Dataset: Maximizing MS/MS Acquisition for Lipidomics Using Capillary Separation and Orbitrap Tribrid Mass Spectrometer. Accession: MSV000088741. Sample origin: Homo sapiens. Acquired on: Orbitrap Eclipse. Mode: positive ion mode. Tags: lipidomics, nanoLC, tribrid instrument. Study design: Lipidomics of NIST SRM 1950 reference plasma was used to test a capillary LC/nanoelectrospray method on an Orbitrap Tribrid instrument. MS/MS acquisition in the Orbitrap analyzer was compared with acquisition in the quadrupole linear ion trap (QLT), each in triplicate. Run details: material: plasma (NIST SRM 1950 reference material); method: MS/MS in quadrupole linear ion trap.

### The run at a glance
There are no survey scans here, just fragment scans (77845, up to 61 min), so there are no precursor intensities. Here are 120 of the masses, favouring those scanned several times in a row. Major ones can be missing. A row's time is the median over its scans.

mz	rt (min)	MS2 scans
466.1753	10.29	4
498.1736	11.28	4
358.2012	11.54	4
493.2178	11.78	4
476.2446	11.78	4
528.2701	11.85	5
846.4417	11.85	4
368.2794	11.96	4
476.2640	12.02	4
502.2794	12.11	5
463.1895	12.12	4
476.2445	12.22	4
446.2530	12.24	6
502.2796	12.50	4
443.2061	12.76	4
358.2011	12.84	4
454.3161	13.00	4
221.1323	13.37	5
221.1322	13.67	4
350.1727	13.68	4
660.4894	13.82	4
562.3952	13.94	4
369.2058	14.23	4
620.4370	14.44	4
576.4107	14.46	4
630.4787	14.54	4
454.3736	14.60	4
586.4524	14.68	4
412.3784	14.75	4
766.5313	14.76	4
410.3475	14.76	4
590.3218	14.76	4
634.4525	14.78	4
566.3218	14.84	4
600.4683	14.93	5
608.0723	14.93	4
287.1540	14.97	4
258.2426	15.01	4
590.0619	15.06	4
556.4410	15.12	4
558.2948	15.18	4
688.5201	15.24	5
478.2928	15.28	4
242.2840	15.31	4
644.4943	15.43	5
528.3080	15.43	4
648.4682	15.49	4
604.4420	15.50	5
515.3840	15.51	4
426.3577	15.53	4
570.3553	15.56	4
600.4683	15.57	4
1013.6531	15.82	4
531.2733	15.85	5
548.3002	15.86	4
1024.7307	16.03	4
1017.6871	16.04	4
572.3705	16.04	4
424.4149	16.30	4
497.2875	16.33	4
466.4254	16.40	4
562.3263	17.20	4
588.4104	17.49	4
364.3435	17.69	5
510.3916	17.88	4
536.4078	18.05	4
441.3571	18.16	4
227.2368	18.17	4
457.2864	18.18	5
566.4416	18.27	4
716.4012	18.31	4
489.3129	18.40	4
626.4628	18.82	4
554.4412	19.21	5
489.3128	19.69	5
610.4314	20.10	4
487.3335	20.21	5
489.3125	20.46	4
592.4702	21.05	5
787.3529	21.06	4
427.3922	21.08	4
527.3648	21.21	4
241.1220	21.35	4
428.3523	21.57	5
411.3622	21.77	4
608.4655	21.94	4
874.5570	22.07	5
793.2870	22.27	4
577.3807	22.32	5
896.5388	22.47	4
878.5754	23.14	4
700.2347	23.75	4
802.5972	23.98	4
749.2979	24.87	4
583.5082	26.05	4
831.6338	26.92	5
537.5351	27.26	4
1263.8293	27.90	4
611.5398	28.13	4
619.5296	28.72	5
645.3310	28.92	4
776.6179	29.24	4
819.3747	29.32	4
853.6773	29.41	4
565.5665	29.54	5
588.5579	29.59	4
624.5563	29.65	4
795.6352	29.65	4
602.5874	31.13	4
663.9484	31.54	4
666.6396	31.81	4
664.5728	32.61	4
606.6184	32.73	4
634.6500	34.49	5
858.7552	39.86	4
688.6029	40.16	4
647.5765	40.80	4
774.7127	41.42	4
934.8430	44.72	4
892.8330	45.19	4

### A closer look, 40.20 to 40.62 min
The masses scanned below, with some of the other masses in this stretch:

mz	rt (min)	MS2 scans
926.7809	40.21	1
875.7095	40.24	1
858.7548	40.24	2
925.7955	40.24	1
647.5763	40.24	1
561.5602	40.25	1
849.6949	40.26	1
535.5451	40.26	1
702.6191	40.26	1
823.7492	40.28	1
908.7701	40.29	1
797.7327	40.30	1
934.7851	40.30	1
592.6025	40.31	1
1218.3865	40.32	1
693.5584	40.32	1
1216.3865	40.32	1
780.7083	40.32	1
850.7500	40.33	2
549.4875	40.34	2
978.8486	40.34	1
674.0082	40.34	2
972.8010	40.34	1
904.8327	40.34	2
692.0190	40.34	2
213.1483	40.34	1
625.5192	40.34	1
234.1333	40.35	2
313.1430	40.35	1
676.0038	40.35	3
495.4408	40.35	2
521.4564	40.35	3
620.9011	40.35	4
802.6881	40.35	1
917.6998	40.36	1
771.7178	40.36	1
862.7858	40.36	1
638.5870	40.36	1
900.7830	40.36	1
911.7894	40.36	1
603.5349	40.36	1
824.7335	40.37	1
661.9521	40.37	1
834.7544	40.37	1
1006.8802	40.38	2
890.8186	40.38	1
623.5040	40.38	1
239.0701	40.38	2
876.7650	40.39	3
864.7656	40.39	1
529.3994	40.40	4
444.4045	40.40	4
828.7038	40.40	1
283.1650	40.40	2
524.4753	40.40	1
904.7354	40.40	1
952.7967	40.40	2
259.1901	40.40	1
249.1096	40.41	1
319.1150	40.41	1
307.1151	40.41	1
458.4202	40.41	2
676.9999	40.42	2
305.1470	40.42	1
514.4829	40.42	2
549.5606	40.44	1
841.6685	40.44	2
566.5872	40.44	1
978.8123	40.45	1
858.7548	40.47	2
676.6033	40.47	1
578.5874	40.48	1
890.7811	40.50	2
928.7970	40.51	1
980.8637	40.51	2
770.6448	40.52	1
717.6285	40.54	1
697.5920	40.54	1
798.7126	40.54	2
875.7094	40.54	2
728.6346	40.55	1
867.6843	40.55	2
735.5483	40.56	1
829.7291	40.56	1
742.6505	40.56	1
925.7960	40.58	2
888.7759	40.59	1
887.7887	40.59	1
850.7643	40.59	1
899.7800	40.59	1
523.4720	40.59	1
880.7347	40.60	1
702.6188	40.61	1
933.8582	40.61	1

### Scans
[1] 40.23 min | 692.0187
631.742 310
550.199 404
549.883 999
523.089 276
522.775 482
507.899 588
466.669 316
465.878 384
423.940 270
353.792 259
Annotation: Likely inorganic or metal-containing ion. Estimated probability 0.65.

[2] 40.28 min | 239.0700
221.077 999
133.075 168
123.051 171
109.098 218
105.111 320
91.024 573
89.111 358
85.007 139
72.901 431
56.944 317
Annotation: No confident match or formula.

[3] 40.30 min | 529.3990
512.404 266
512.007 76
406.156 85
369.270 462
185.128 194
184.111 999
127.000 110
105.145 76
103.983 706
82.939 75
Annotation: Best ion formula, uncertain: C32H53N2O4+. A better scan would help confirm this. Some main peaks are unassigned, so the spectrum may be mixed.

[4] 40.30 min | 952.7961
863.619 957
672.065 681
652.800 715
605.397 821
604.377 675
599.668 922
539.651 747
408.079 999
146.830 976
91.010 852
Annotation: Best ion formula, uncertain: C60H106NO7+. This ion alone may not settle the call.

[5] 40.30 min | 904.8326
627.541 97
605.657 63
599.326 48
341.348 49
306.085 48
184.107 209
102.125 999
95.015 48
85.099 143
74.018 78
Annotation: Best ion formula, uncertain: C57H110NO6+. Some main peaks are unassigned, so the spectrum may be mixed.

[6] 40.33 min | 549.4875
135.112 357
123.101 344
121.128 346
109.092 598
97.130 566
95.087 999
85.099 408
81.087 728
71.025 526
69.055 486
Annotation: Best ion formula, uncertain: C35H65O4+.

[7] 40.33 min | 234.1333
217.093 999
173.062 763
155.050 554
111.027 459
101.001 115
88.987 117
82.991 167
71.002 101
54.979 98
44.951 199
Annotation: Best ion formula, uncertain: C10H20NO5+. A better scan would help confirm this. Some main peaks are unassigned, so the spectrum may be mixed.

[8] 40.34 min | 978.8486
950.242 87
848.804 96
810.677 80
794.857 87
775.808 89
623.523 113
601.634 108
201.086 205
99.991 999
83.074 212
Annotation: Best ion formula, uncertain: C63H112NO6+. Some main peaks are unassigned, so the spectrum may be mixed.

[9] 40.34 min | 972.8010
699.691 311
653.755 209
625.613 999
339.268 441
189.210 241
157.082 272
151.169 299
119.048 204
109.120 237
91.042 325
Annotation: Ion formula C63H106NO6+; adduct and structure open.

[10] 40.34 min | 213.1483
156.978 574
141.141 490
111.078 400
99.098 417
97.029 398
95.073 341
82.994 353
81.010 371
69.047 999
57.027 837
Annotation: Unknown.

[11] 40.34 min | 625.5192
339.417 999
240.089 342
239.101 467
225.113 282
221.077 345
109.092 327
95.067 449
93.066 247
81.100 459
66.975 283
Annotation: Best ion formula, uncertain: C39H70NaO4+. This ion alone may not settle the call. Some main peaks are unassigned, so the spectrum may be mixed.

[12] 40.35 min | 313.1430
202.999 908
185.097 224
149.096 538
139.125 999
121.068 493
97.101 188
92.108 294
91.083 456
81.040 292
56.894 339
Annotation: Not annotated.

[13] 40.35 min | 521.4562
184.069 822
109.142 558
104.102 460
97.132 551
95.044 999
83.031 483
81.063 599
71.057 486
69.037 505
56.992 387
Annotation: Ion formula C33H61O4+; adduct and structure open. A better scan would help confirm this. Some main peaks are unassigned, so the spectrum may be mixed.

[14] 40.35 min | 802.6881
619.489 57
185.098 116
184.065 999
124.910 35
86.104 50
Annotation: Best ion formula, uncertain: C48H93NNaO6+. This ion alone may not settle the call. Some main peaks are unassigned, so the spectrum may be mixed.

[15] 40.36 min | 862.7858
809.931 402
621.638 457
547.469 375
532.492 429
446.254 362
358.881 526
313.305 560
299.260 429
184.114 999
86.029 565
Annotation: Best ion formula, uncertain: C54H104NO6+.

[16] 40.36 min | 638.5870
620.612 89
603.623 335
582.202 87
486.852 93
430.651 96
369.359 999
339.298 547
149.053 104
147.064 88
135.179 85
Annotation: Best ion formula, uncertain: C43H76NO2+. Estimated probability 0.54.

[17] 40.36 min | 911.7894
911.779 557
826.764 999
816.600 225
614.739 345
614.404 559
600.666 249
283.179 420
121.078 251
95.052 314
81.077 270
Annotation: Best ion formula, uncertain: C58H104NO6+. What was isolated is the M+1 isotope of that ion.

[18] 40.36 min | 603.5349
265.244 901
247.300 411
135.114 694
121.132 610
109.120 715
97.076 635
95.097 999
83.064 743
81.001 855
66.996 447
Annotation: Best ion formula, uncertain: C39H71O4+. Some main peaks are unassigned, so the spectrum may be mixed.

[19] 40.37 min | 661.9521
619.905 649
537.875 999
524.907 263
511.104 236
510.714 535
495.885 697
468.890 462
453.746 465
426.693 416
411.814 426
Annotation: Likely inorganic or metal-containing ion. Estimated probability 0.65.

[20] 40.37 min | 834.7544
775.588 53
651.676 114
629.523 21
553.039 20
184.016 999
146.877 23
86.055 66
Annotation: Best ion formula, uncertain: C52H100NO6+.

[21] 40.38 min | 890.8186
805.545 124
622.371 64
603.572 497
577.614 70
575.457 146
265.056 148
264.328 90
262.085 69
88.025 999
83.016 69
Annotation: Best ion formula, uncertain: C56H108NO6+.

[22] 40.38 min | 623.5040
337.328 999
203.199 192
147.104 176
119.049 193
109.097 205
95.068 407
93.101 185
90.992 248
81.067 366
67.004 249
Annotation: Best ion formula, uncertain: C39H68NaO4+. This ion alone may not settle the call. Some main peaks are unassigned, so the spectrum may be mixed.

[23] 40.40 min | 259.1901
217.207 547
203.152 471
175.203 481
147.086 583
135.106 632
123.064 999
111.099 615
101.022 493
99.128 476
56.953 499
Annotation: No confident match or formula.

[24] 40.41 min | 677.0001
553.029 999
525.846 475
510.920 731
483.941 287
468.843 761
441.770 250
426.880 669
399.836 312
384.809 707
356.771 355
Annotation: Likely inorganic or metal-containing ion. Estimated probability 0.65.

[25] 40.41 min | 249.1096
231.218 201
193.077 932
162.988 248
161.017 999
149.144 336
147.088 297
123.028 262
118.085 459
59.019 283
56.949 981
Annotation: Ion formula C12H18NaO4+; adduct and structure open. This ion alone may not settle the call. Some main peaks are unassigned, so the spectrum may be mixed.

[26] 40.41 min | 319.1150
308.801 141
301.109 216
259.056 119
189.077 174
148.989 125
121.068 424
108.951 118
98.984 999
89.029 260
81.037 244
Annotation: Best ion formula, uncertain: C15H20NaO6+.

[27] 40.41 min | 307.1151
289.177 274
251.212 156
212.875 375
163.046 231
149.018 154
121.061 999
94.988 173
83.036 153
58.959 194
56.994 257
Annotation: Best ion formula, uncertain: C14H20NaO6+. This ion alone may not settle the call.

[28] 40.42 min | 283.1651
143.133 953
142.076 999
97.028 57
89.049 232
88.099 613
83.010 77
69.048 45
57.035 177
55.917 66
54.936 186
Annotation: Best ion formula, uncertain: C14H23N2O4+. A better scan would help confirm this. Some main peaks are unassigned, so the spectrum may be mixed.

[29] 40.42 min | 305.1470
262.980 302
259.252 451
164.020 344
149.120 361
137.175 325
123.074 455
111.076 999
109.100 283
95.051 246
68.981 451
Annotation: Best ion formula, uncertain: C14H22N2NaO4+. This ion alone may not settle the call.

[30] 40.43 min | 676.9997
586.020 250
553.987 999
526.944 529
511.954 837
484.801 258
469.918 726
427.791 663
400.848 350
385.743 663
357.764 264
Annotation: Likely inorganic or metal-containing ion. Estimated probability 0.65.

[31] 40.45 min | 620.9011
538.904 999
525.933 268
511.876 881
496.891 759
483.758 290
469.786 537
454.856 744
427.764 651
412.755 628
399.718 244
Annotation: Likely inorganic or metal-containing ion. Estimated probability 0.65.

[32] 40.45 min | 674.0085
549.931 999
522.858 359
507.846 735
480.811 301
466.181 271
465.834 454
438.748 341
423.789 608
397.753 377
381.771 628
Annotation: Likely inorganic or metal-containing ion. Estimated probability 0.65.

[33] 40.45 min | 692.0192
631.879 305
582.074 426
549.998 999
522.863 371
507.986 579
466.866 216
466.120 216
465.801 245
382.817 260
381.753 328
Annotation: Likely inorganic or metal-containing ion. Estimated probability 0.65.

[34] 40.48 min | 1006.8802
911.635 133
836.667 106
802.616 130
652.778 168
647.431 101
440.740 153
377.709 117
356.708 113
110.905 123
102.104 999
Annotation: Best ion formula, uncertain: C65H116NO6+.

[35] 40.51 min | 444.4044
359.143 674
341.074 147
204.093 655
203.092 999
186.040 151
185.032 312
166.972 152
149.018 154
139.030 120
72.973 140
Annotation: Ion formula C26H54NO4+; adduct and structure open. A better scan would help confirm this. Some main peaks are unassigned, so the spectrum may be mixed.

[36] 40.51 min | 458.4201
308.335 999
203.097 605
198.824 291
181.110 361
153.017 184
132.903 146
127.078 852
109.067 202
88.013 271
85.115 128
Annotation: Best ion formula, uncertain: C27H56NO4+. Some main peaks are unassigned, so the spectrum may be mixed.

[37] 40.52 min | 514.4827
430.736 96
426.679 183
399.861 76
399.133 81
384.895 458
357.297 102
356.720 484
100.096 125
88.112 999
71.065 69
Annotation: Best ion formula, uncertain: C31H64NO4+.

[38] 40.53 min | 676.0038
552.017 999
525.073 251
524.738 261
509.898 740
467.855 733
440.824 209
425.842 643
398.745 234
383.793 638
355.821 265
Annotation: Likely inorganic or metal-containing ion. Estimated probability 0.65.

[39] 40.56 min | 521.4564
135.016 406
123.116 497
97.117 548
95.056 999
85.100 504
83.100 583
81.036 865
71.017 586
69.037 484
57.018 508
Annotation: Ion formula C33H61O4+; adduct and structure open. A better scan would help confirm this.

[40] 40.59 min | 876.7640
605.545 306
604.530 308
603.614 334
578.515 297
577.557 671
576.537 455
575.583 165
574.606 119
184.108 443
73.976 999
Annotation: Best ion formula, uncertain: C54H102NO7+. This ion alone may not settle the call.

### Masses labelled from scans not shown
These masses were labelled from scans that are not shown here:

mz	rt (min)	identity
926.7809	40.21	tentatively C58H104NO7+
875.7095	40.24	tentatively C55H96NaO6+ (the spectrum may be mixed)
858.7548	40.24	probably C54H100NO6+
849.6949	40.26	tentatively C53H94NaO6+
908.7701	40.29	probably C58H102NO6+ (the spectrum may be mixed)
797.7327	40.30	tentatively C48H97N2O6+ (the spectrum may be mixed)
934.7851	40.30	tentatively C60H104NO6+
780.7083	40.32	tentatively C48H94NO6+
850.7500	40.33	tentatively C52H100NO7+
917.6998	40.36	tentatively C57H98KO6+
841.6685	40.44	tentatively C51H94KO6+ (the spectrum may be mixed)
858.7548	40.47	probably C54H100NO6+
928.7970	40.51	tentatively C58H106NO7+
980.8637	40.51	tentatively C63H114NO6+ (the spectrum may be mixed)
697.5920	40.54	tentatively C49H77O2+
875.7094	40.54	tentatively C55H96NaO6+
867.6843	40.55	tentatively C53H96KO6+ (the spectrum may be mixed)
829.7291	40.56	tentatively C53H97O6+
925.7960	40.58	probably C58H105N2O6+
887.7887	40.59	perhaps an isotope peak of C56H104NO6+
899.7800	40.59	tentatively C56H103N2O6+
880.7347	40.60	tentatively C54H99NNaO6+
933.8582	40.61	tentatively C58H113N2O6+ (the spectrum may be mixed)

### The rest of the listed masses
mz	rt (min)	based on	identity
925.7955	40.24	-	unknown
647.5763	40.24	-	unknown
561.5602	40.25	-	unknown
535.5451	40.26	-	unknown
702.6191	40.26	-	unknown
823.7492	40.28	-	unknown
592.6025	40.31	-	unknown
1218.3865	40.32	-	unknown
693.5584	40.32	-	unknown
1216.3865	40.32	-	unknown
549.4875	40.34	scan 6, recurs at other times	tentatively C35H65O4+ (perhaps background, or a peak's tail)
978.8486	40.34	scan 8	tentatively C63H112NO6+ (the spectrum may be mixed)
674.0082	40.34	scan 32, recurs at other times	probably an inorganic or metal-containing ion (perhaps background, or a peak's tail)
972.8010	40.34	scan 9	probably C63H106NO6+
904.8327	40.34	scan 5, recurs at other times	tentatively C57H110NO6+ (the spectrum may be mixed) (perhaps background, or a peak's tail)
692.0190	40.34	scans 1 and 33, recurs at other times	probably an inorganic or metal-containing ion (perhaps background, or a peak's tail)
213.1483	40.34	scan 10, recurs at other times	unknown (perhaps background, or a peak's tail)
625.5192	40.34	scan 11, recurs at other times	tentatively C39H70NaO4+ (the spectrum may be mixed) (perhaps background, or a peak's tail)
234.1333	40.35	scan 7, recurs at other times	tentatively C10H20NO5+ (the spectrum may be mixed) (perhaps background, or a peak's tail)
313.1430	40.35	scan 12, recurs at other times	unknown (perhaps background, or a peak's tail)
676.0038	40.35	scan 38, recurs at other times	probably an inorganic or metal-containing ion (perhaps background, or a peak's tail)
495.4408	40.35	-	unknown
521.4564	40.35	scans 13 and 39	probably C33H61O4+ (the spectrum may be mixed)
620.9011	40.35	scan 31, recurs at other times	probably an inorganic or metal-containing ion (perhaps background, or a peak's tail)
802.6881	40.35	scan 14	tentatively C48H93NNaO6+ (the spectrum may be mixed)
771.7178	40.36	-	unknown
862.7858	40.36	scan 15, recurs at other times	tentatively C54H104NO6+ (perhaps background, or a peak's tail)
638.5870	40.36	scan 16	tentatively C43H76NO2+
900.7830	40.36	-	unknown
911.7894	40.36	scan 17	perhaps an isotope peak of C58H104NO6+
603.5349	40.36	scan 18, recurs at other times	tentatively C39H71O4+ (the spectrum may be mixed) (perhaps background, or a peak's tail)
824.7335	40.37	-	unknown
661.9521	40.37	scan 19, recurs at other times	probably an inorganic or metal-containing ion (perhaps background, or a peak's tail)
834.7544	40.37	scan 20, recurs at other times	tentatively C52H100NO6+ (perhaps background, or a peak's tail)
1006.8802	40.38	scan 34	tentatively C65H116NO6+
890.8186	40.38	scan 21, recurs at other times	tentatively C56H108NO6+ (perhaps background, or a peak's tail)
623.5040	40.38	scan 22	tentatively C39H68NaO4+ (the spectrum may be mixed)
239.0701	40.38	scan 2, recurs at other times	unknown (perhaps background, or a peak's tail)
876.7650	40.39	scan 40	tentatively C54H102NO7+
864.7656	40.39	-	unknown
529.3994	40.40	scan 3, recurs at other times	tentatively C32H53N2O4+ (the spectrum may be mixed) (perhaps background, or a peak's tail)
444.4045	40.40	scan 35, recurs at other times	probably C26H54NO4+ (the spectrum may be mixed) (perhaps background, or a peak's tail)
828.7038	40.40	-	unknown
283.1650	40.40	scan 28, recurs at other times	tentatively C14H23N2O4+ (the spectrum may be mixed) (perhaps background, or a peak's tail)
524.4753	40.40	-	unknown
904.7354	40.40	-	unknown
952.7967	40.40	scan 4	tentatively C60H106NO7+
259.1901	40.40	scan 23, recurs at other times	unknown (perhaps background, or a peak's tail)
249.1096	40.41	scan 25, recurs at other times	probably C12H18NaO4+ (the spectrum may be mixed) (perhaps background, or a peak's tail)
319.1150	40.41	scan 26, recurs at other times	tentatively C15H20NaO6+ (perhaps background, or a peak's tail)
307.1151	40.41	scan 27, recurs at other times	tentatively C14H20NaO6+ (perhaps background, or a peak's tail)
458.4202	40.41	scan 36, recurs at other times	tentatively C27H56NO4+ (the spectrum may be mixed) (perhaps background, or a peak's tail)
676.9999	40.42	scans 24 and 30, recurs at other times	probably an inorganic or metal-containing ion (perhaps background, or a peak's tail)
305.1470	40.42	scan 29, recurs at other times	tentatively C14H22N2NaO4+ (perhaps background, or a peak's tail)
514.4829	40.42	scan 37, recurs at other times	tentatively C31H64NO4+ (perhaps background, or a peak's tail)
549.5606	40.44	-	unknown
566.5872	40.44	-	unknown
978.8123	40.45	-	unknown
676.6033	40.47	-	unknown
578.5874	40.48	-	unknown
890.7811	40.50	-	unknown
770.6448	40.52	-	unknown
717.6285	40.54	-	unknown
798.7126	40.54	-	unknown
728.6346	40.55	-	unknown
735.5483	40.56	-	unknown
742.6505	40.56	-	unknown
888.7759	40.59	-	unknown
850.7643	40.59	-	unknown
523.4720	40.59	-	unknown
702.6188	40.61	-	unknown